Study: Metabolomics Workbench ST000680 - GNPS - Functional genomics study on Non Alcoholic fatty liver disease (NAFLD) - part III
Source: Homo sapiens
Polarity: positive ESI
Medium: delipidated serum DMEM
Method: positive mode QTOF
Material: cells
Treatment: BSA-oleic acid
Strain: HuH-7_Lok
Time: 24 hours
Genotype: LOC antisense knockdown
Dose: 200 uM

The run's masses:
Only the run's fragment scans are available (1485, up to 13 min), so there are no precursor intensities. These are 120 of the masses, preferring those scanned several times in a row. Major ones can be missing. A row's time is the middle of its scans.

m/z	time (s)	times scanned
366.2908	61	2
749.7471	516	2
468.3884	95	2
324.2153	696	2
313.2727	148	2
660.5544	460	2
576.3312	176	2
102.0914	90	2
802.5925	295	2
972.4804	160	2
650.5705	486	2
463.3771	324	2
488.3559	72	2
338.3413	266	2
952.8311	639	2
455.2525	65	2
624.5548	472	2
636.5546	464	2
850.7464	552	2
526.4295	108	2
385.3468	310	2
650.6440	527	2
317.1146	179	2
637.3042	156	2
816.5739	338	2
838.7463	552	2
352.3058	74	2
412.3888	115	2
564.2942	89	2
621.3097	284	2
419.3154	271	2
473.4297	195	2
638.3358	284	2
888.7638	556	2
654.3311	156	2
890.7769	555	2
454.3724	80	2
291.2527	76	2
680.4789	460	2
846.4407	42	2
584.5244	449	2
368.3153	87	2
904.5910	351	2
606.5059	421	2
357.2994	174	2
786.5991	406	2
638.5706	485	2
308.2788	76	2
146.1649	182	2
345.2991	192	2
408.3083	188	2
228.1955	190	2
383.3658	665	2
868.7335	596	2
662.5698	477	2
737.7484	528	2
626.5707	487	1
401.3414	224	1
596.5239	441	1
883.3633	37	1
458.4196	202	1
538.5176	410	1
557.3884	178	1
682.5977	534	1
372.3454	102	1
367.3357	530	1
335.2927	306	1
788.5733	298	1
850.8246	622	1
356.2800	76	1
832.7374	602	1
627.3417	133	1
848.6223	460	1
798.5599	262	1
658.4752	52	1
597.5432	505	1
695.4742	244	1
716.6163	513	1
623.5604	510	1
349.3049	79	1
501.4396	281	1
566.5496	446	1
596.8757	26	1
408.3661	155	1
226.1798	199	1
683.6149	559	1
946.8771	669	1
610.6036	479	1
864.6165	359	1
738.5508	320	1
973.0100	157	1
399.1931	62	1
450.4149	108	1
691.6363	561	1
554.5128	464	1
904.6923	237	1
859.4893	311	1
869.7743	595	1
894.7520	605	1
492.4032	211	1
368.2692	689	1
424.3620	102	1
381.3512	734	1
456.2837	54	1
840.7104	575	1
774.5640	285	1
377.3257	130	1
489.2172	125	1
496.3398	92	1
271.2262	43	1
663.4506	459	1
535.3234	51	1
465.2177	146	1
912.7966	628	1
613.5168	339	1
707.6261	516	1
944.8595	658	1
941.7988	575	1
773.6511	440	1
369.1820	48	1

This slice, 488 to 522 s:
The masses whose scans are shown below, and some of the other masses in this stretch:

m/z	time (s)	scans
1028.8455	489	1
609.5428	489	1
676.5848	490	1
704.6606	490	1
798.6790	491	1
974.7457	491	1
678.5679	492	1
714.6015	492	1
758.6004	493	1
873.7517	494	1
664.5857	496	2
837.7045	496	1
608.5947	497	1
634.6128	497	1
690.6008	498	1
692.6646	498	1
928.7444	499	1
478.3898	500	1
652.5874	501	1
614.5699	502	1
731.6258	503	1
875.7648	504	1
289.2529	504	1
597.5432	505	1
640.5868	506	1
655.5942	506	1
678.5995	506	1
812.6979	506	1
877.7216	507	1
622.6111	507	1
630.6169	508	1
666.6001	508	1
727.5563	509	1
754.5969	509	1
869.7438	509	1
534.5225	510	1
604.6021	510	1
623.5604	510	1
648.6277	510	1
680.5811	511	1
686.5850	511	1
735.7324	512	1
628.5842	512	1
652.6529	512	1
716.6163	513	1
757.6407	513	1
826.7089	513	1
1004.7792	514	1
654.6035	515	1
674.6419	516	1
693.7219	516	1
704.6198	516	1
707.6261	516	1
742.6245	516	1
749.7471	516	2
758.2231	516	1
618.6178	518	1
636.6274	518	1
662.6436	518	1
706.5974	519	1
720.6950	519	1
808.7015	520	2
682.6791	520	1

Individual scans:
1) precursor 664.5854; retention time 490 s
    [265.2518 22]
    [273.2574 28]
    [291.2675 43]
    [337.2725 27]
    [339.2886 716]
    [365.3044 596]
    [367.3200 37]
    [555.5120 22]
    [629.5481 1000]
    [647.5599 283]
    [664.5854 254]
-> diacylglycerol; DG 18:1_20:2; C41H74O5; [M+NH4]+.
Peak formulas, by exact mass: 291.2675: C20H35O+ | 339.2886: C21H39O3+ | 365.3044: C23H41O3+ | 629.5481: C41H73O4+ (loss of H2O + NH3) | 647.5599: C41H75O5+ (loss of NH3) | 664.5854: C41H78NO5+ precursor

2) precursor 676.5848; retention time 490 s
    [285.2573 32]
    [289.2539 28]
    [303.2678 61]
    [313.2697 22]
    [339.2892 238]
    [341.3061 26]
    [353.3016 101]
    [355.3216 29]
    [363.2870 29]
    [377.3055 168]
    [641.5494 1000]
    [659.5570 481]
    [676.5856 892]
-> The fragments point to diacylglycerol: DG 18:1_21:3, C42H74O5, [M+NH4]+.
Peak formulas, by exact mass: 303.2678: C21H35O+ | 339.2892: C21H39O3+ | 377.3055: C24H41O3+ | 641.5494: C42H73O4+ (loss of H2O + NH3) | 659.5570: C42H75O5+ (loss of NH3) | 676.5856: C42H78NO5+ precursor

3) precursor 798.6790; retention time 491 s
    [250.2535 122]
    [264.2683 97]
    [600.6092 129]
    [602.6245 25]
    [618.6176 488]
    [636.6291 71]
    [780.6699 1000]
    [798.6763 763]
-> Ion C47H92NO8+, likely [M+H]+ of C47H91NO8; structure open. Confidence 1.00. Class: Sphingolipids.
Peak formulas, by exact mass: 250.2535: C17H32N+ | 264.2683: C18H34N+ | 600.6092: C41H78NO+ | 618.6176: C41H80NO2+ | 636.6291: C41H82NO3+ | 780.6699: C47H90NO7+ (loss of H2O) | 798.6763: C47H92NO8+ precursor

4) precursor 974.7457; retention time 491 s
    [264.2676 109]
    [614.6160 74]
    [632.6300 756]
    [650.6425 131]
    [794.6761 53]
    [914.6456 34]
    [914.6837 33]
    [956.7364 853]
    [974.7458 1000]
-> Ion C54H104NO13+, likely [M+H]+ of C54H103NO13; structure open. Confidence 1.00. Class: Sphingolipids.
Peak formulas, by exact mass: 264.2676: C18H34N+ | 632.6300: C42H82NO2+ | 650.6425: C42H84NO3+ | 956.7364: C54H102NO12+ (loss of H2O) | 974.7458: C54H104NO13+ precursor

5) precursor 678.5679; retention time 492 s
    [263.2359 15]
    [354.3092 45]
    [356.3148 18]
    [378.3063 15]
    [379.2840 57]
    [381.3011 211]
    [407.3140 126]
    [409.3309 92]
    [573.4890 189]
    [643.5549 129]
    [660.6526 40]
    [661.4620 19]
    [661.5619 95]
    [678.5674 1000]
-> Composition C41H76NO6+; not identified further. Confidence 0.96. Class: Glycerolipids.
Peak formulas, by exact mass: 263.2359: C18H31O+ | 356.3148: C21H42NO3+ | 379.2840: C23H39O4+ | 381.3011: C23H41O4+ | 407.3140: C25H43O4+ | 409.3309: C25H45O4+ | 573.4890: C37H65O4+ | 643.5549: C41H73NO4+• | 661.5619: C41H75NO5+• | 678.5674: C41H76NO6+ precursor

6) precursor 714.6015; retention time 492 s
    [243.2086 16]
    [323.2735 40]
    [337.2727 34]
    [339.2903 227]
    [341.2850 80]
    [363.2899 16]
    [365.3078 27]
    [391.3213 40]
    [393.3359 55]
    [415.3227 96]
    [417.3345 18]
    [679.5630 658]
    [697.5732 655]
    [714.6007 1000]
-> diacylglycerol; DG 18:1_24:5; C45H76O5; [M+NH4]+.
Peak formulas, by exact mass: 323.2735: C24H35+ | 337.2727: C21H37O3+ | 339.2903: C21H39O3+ | 341.2850: C24H37O+ | 391.3213: C25H43O3+ | 393.3359: C25H45O3+ | 415.3227: C27H43O3+ | 679.5630: C45H75O4+ (loss of H2O + NH3) | 697.5732: C45H77O5+ (loss of NH3) | 714.6007: C45H80NO5+ precursor

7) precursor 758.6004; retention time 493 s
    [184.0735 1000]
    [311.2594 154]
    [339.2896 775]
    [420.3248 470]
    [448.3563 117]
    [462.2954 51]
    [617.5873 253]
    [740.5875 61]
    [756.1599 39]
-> Composition C43H85NO7P+; not identified further. Confidence 0.97. Class: Glycerophospholipids.
Peak formulas, by exact mass: 184.0735: C5H15NO4P+ | 311.2594: C19H35O3+ | 339.2896: C21H39O3+ | 420.3248: C22H47NO4P+ | 448.3563: C24H51NO4P+ | 462.2954: C23H45NO6P+ | 617.5873: C41H77O3+

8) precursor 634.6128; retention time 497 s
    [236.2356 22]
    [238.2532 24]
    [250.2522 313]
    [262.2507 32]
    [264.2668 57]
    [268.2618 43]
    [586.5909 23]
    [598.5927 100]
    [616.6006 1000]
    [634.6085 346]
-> Ion C41H80NO3+, likely [M+H]+ of C41H79NO3; structure open. Confidence 0.97.
Peak formulas, by exact mass: 250.2522: C17H32N+ | 268.2618: C17H34NO+ | 598.5927: C41H76NO+ (loss of 2 H2O) | 616.6006: C41H78NO2+ (loss of H2O) | 634.6085: C41H80NO3+ precursor

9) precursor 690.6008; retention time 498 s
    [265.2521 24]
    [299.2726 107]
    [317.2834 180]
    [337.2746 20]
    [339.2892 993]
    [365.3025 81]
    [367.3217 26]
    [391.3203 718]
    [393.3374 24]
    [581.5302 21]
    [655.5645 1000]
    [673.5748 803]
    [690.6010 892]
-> Fragments are those of a diacylglycerol. Mass fits DG 18:1_22:3, C43H76O5, as [M+NH4]+. Double-bond positions are not determined.
Peak formulas, by exact mass: 299.2726: C22H35+ | 317.2834: C22H37O+ | 339.2892: C21H39O3+ | 391.3203: C25H43O3+ | 655.5645: C43H75O4+ (loss of H2O + NH3) | 673.5748: C43H77O5+ (loss of NH3) | 690.6010: C43H80NO5+ precursor

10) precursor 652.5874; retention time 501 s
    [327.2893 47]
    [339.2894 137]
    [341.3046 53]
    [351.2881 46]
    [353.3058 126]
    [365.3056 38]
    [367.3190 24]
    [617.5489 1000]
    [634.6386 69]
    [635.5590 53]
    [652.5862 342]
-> Ion C40H78NO5+, likely [M+NH4]+ of C40H74O5; structure open. Confidence 0.98. Class: Glycerolipids.
Peak formulas, by exact mass: 327.2893: C20H39O3+ | 339.2894: C21H39O3+ | 341.3046: C21H41O3+ | 351.2881: C22H39O3+ | 353.3058: C22H41O3+ | 617.5489: C40H73O4+ (loss of H2O + NH3) | 635.5590: C40H75O5+ (loss of NH3) | 652.5862: C40H78NO5+ precursor

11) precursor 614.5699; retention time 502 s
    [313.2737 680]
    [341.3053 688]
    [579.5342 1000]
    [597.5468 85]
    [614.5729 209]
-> DG 16:0_18:0, C37H72O5, [M+NH4]+; diacylglycerol by its class-specific fragments. Branching and the place of the chain on the backbone are not determined.
Peak formulas, by exact mass: 313.2737: C19H37O3+ | 341.3053: C21H41O3+ | 579.5342: C37H71O4+ (loss of H2O + NH3) | 597.5468: C37H73O5+ (loss of NH3) | 614.5729: C37H76NO5+ precursor

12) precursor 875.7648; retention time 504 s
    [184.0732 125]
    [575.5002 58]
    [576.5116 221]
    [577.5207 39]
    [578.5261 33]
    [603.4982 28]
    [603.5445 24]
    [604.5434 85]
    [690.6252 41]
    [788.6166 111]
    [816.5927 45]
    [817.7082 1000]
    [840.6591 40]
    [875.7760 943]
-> A weak lead: HexCer 44:0;O3, C50H99NO9, [M+NH4]+. Confidence 0.70.
Peak formulas, by exact mass: 575.5002: C32H67N2O6+ | 690.6252: C40H84NO7+ | 817.7082: C48H97O9+ (loss of C2H6N2)

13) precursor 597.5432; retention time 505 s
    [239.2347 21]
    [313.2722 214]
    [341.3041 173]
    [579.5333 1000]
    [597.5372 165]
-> Comes out with scan 11, and the two masses fit one molecule, C37H72O5, as [M+NH4]+ there and [M+H]+ here. That would make the ion C37H73O5+.
Peak formulas, by exact mass: 313.2722: C19H37O3+ | 341.3041: C21H41O3+ | 579.5333: C37H71O4+ (loss of H2O)

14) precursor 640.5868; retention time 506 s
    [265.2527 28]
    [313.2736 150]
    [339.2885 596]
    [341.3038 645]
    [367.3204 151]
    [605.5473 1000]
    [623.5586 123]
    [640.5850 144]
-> Lipid: DG 18:0_18:1 (C39H74O5, [M+NH4]+).
Peak formulas, by exact mass: 313.2736: C19H37O3+ | 339.2885: C21H39O3+ | 341.3038: C21H41O3+ | 367.3204: C23H43O3+ | 605.5473: C39H73O4+ (loss of H2O + NH3) | 623.5586: C39H75O5+ (loss of NH3) | 640.5850: C39H78NO5+ precursor

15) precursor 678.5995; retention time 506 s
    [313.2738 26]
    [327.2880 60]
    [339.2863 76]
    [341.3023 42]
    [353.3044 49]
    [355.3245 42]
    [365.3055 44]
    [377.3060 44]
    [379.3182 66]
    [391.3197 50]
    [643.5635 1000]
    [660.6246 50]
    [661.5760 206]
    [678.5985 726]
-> Ion C42H80NO5+, likely [M+NH4]+ of C42H76O5; structure open. Confidence 1.00. Class: Glycerolipids.
Peak formulas, by exact mass: 327.2880: C20H39O3+ | 353.3044: C22H41O3+ | 365.3055: C23H41O3+ | 377.3060: C24H41O3+ | 379.3182: C24H43O3+ | 391.3197: C25H43O3+ | 643.5635: C42H75O4+ (loss of H2O + NH3) | 661.5760: C42H77O5+ (loss of NH3) | 678.5985: C42H80NO5+ precursor

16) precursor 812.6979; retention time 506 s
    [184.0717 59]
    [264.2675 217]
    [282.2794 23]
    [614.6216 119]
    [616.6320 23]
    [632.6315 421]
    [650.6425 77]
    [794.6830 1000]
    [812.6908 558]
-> C48H93NO8, [M+H]+: HexCer 18:1;O2/24:0 or an isomer (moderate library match). (hexosylceramide).
Peak formulas, by exact mass: 264.2675: C18H34N+ | 282.2794: C18H36NO+ | 632.6315: C42H82NO2+ | 794.6830: C48H92NO7+ (loss of H2O) | 812.6908: C48H94NO8+ precursor

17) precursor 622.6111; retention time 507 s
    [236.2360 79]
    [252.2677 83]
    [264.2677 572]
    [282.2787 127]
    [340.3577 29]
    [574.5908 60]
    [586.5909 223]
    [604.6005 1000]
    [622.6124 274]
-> Level 3: Cer 18:1;O2/22:0 | C40H79NO3 | [M+H]+.
Peak formulas, by exact mass: 236.2360: C16H30N+ | 252.2677: C17H34N+ | 264.2677: C18H34N+ | 282.2787: C18H36NO+ | 574.5908: C39H76NO+ (loss of CH4O2) | 586.5909: C40H76NO+ (loss of 2 H2O) | 604.6005: C40H78NO2+ (loss of H2O) | 622.6124: C40H80NO3+ precursor

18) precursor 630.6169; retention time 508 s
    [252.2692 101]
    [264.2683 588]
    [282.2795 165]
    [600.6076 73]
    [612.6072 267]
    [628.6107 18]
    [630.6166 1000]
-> Composition C42H80NO2+; not identified further. Confidence 1.00. Class: Sphingolipids.
Peak formulas, by exact mass: 252.2692: C17H34N+ | 264.2683: C18H34N+ | 282.2795: C18H36NO+ | 600.6076: C41H78NO+ (loss of CH2O) | 612.6072: C42H78NO+ (loss of H2O)

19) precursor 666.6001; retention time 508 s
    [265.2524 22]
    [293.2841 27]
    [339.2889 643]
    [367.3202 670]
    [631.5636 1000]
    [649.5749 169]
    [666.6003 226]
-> DG 18:1_20:1, C41H76O5, [M+NH4]+; diacylglycerol by its class-specific fragments. Chain lengths come from the fragments; sn-positions and double-bond positions are open.
Peak formulas, by exact mass: 339.2889: C21H39O3+ | 367.3202: C23H43O3+ | 631.5636: C41H75O4+ (loss of H2O + NH3) | 649.5749: C41H77O5+ (loss of NH3) | 666.6003: C41H80NO5+ precursor

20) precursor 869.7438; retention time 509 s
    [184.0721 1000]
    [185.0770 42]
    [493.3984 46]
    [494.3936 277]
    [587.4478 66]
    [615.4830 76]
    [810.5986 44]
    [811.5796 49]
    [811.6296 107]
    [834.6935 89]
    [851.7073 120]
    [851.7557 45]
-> SM 46:2;O2, C51H101N2O6P, [M+H]+; sphingomyelin by its class-specific fragments.
Peak formulas, by exact mass: 615.4830: C34H68N2O5P+ | 851.7073: C51H98NO6P+•

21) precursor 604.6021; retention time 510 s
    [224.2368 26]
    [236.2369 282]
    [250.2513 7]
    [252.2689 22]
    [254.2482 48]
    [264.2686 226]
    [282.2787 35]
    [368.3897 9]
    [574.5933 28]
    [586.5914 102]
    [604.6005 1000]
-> Elutes with scan 17, and together they fit one molecule, C40H79NO3, as [M+H]+ there and [M+H-H2O]+ here. The ion is then C40H78NO2+.
Peak formulas, by exact mass: 224.2368: C15H30N+ | 236.2369: C16H30N+ | 252.2689: C17H34N+ | 254.2482: C16H32NO+ | 264.2686: C18H34N+ | 282.2787: C18H36NO+ | 574.5933: C39H76NO+ (loss of CH2O) | 586.5914: C40H76NO+ (loss of H2O) | 604.6005: C40H78NO2+ precursor

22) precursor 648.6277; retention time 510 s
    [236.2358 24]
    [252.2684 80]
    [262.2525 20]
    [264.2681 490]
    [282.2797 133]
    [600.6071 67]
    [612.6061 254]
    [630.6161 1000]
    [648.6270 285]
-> Fragments are those of a ceramide. Mass fits Cer 18:1;O2/24:1, C42H81NO3, as [M+H]+.
Peak formulas, by exact mass: 252.2684: C17H34N+ | 264.2681: C18H34N+ | 282.2797: C18H36NO+ | 600.6071: C41H78NO+ (loss of CH4O2) | 612.6061: C42H78NO+ (loss of 2 H2O) | 630.6161: C42H80NO2+ (loss of H2O) | 648.6270: C42H82NO3+ precursor

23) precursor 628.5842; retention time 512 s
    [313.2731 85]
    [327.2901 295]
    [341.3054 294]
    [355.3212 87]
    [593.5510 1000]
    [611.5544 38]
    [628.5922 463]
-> The fragments point to diacylglycerol: DG 17:0_18:0, C38H74O5, [M+NH4]+.
Peak formulas, by exact mass: 313.2731: C19H37O3+ | 327.2901: C20H39O3+ | 341.3054: C21H41O3+ | 355.3212: C22H43O3+ | 593.5510: C38H73O4+ (loss of H2O + NH3) | 628.5922: C38H78NO5+ precursor

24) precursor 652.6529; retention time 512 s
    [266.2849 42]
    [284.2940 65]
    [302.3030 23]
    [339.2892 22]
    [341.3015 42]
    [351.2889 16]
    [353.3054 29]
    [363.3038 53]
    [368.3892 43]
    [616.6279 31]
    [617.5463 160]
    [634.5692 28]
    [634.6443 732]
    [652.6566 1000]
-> Best ion formula, uncertain: C42H84NO3+. The selected precursor is its M+2 isotope peak.

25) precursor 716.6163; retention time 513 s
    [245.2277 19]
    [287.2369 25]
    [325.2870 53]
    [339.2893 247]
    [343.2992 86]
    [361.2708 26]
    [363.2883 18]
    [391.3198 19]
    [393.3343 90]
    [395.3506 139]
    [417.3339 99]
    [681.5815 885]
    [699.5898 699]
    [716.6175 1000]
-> DG 42:5, C45H78O5, [M+NH4]+; diacylglycerol by its class-specific fragments.
Peak formulas, by exact mass: 325.2870: C24H37+ | 339.2893: C21H39O3+ | 343.2992: C24H39O+ | 393.3343: C25H45O3+ | 395.3506: C25H47O3+ | 417.3339: C27H45O3+ | 681.5815: C45H77O4+ (loss of H2O + NH3) | 699.5898: C45H79O5+ (loss of NH3) | 716.6175: C45H82NO5+ precursor

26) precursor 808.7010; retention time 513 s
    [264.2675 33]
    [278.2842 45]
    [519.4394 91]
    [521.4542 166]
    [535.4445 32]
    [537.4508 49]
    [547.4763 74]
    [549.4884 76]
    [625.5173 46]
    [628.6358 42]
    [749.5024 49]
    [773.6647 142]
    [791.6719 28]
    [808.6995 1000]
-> A weak lead: HexCer 43:1;O2, C49H95NO8, [M+H-H2O]+. Another ion of the same compound would help confirm this. Confidence 0.55.
Peak formulas, by exact mass: 264.2675: C18H34N+ | 278.2842: C19H36N+ | 519.4394: C33H59O4+ | 521.4542: C33H61O4+ | 537.4508: C33H61O5+ | 549.4884: C35H65O4+ | 628.6358: C43H82NO+ | 773.6647: C49H89O6+ (loss of H2O + NH3) | 791.6719: C49H91O7+ (loss of NH3) | 808.6995: C49H94NO7+ precursor

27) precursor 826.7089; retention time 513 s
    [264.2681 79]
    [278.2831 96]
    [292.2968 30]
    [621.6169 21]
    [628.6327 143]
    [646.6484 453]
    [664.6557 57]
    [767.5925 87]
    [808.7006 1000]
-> Ion C49H96NO8+, likely [M+H]+ of C49H95NO8; structure open. Confidence 0.99. Class: Sphingolipids.
Peak formulas, by exact mass: 264.2681: C18H34N+ | 278.2831: C19H36N+ | 646.6484: C43H84NO2+ | 808.7006: C49H94NO7+ (loss of H2O)

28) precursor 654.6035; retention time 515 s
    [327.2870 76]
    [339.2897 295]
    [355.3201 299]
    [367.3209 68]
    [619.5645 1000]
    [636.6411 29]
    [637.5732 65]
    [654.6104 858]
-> DG 18:1_19:0, C40H76O5, [M+NH4]+; diacylglycerol by its class-specific fragments.
Peak formulas, by exact mass: 339.2897: C21H39O3+ | 355.3201: C22H43O3+ | 367.3209: C23H43O3+ | 619.5645: C40H75O4+ (loss of H2O + NH3) | 637.5732: C40H77O5+ (loss of NH3) | 654.6104: C40H80NO5+ precursor

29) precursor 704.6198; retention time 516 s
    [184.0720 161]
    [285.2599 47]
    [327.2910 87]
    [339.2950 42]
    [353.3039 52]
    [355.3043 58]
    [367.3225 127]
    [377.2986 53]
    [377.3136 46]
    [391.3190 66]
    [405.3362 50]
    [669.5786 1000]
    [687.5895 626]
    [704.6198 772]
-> Ion C44H82NO5+, likely [M+NH4]+ of C44H78O5; structure open. Confidence 0.95. Class: Glycerolipids.
Peak formulas, by exact mass: 327.2910: C20H39O3+ | 353.3039: C22H41O3+ | 391.3190: C25H43O3+ | 405.3362: C26H45O3+ | 669.5786: C44H77O4+ (loss of H2O + NH3) | 687.5895: C44H79O5+ (loss of NH3) | 704.6198: C44H82NO5+ precursor

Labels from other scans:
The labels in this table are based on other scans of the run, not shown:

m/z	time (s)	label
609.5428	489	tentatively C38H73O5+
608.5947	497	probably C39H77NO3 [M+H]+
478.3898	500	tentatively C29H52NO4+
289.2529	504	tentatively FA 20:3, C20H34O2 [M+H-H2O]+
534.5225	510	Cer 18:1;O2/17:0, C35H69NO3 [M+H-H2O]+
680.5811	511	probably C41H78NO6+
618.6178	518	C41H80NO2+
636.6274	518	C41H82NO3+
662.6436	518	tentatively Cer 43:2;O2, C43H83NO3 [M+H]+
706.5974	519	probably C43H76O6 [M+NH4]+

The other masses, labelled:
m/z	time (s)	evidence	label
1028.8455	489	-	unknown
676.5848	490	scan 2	DG 18:1_21:3, C42H74O5 [M+NH4]+
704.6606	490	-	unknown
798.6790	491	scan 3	probably C47H91NO8 [M+H]+
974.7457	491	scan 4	probably C54H103NO13 [M+H]+
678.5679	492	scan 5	C41H76NO6+
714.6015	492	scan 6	DG 18:1_24:5, C45H76O5 [M+NH4]+
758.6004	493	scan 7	C43H85NO7P+
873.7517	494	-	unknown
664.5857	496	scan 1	DG 18:1_20:2, C41H74O5 [M+NH4]+
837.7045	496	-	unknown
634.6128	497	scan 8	probably C41H79NO3 [M+H]+
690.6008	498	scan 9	DG 18:1_22:3, C43H76O5 [M+NH4]+
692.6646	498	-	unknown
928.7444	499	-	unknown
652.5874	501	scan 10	probably C40H74O5 [M+NH4]+
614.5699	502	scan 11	DG 16:0_18:0, C37H72O5 [M+NH4]+
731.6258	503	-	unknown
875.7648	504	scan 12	tentatively HexCer 44:0;O3, C50H99NO9 [M+NH4]+
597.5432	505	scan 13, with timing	probably [M+H]+ of the molecule that gives 614.5699 (DG 16:0_18:0)
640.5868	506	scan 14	DG 18:0_18:1, C39H74O5 [M+NH4]+
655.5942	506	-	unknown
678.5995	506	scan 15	probably C42H76O5 [M+NH4]+
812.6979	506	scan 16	tentatively HexCer 18:1;O2/24:0 or an isomer, C48H93NO8 [M+H]+
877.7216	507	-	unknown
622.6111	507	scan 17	Cer 18:1;O2/22:0, C40H79NO3 [M+H]+
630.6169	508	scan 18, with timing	probably [M+H-H2O]+ of the molecule that gives 648.6277 (Cer 18:1;O2/24:1)
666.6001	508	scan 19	DG 18:1_20:1, C41H76O5 [M+NH4]+
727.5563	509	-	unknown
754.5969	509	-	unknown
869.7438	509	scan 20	SM 46:2;O2, C51H101N2O6P [M+H]+
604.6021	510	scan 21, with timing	probably [M+H-H2O]+ of the molecule that gives 622.6111 (Cer 18:1;O2/22:0)
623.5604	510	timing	probably [M+H]+ of the molecule that gives 640.5868 (DG 18:0_18:1)
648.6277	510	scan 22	Cer 18:1;O2/24:1, C42H81NO3 [M+H]+
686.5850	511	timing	probably [M+K]+ of the molecule that gives 648.6277 (Cer 18:1;O2/24:1)
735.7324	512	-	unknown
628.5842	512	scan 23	DG 17:0_18:0, C38H74O5 [M+NH4]+
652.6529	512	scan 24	perhaps an isotope peak of C42H84NO3+
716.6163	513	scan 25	DG 42:5, C45H78O5 [M+NH4]+
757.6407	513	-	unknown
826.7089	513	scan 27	probably C49H95NO8 [M+H]+
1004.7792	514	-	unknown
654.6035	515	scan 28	DG 18:1_19:0, C40H76O5 [M+NH4]+
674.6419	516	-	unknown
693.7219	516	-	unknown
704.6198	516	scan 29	probably C44H78O5 [M+NH4]+
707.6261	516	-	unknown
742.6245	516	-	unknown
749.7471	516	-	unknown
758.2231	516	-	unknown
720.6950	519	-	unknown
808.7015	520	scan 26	tentatively HexCer 43:1;O2, C49H95NO8 [M+H-H2O]+
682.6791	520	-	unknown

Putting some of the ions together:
- At 502 s, 2 masses probably come from one molecule, DG 16:0_18:0 (C37H72O5): 614.5699 [M+NH4]+ and 597.5432 [M+H]+.
- At 506 s, 2 masses probably come from one molecule, DG 18:0_18:1 (C39H74O5): 640.5868 [M+NH4]+ and 623.5604 [M+H]+.
- At 507 s, 2 masses probably come from one molecule, Cer 18:1;O2/22:0 (C40H79NO3): 622.6111 [M+H]+ and 604.6021 [M+H-H2O]+.
- At 510 s, 3 masses probably come from one molecule, Cer 18:1;O2/24:1 (C42H81NO3): 648.6277 [M+H]+, 686.5850 [M+K]+ and 630.6169 [M+H-H2O]+.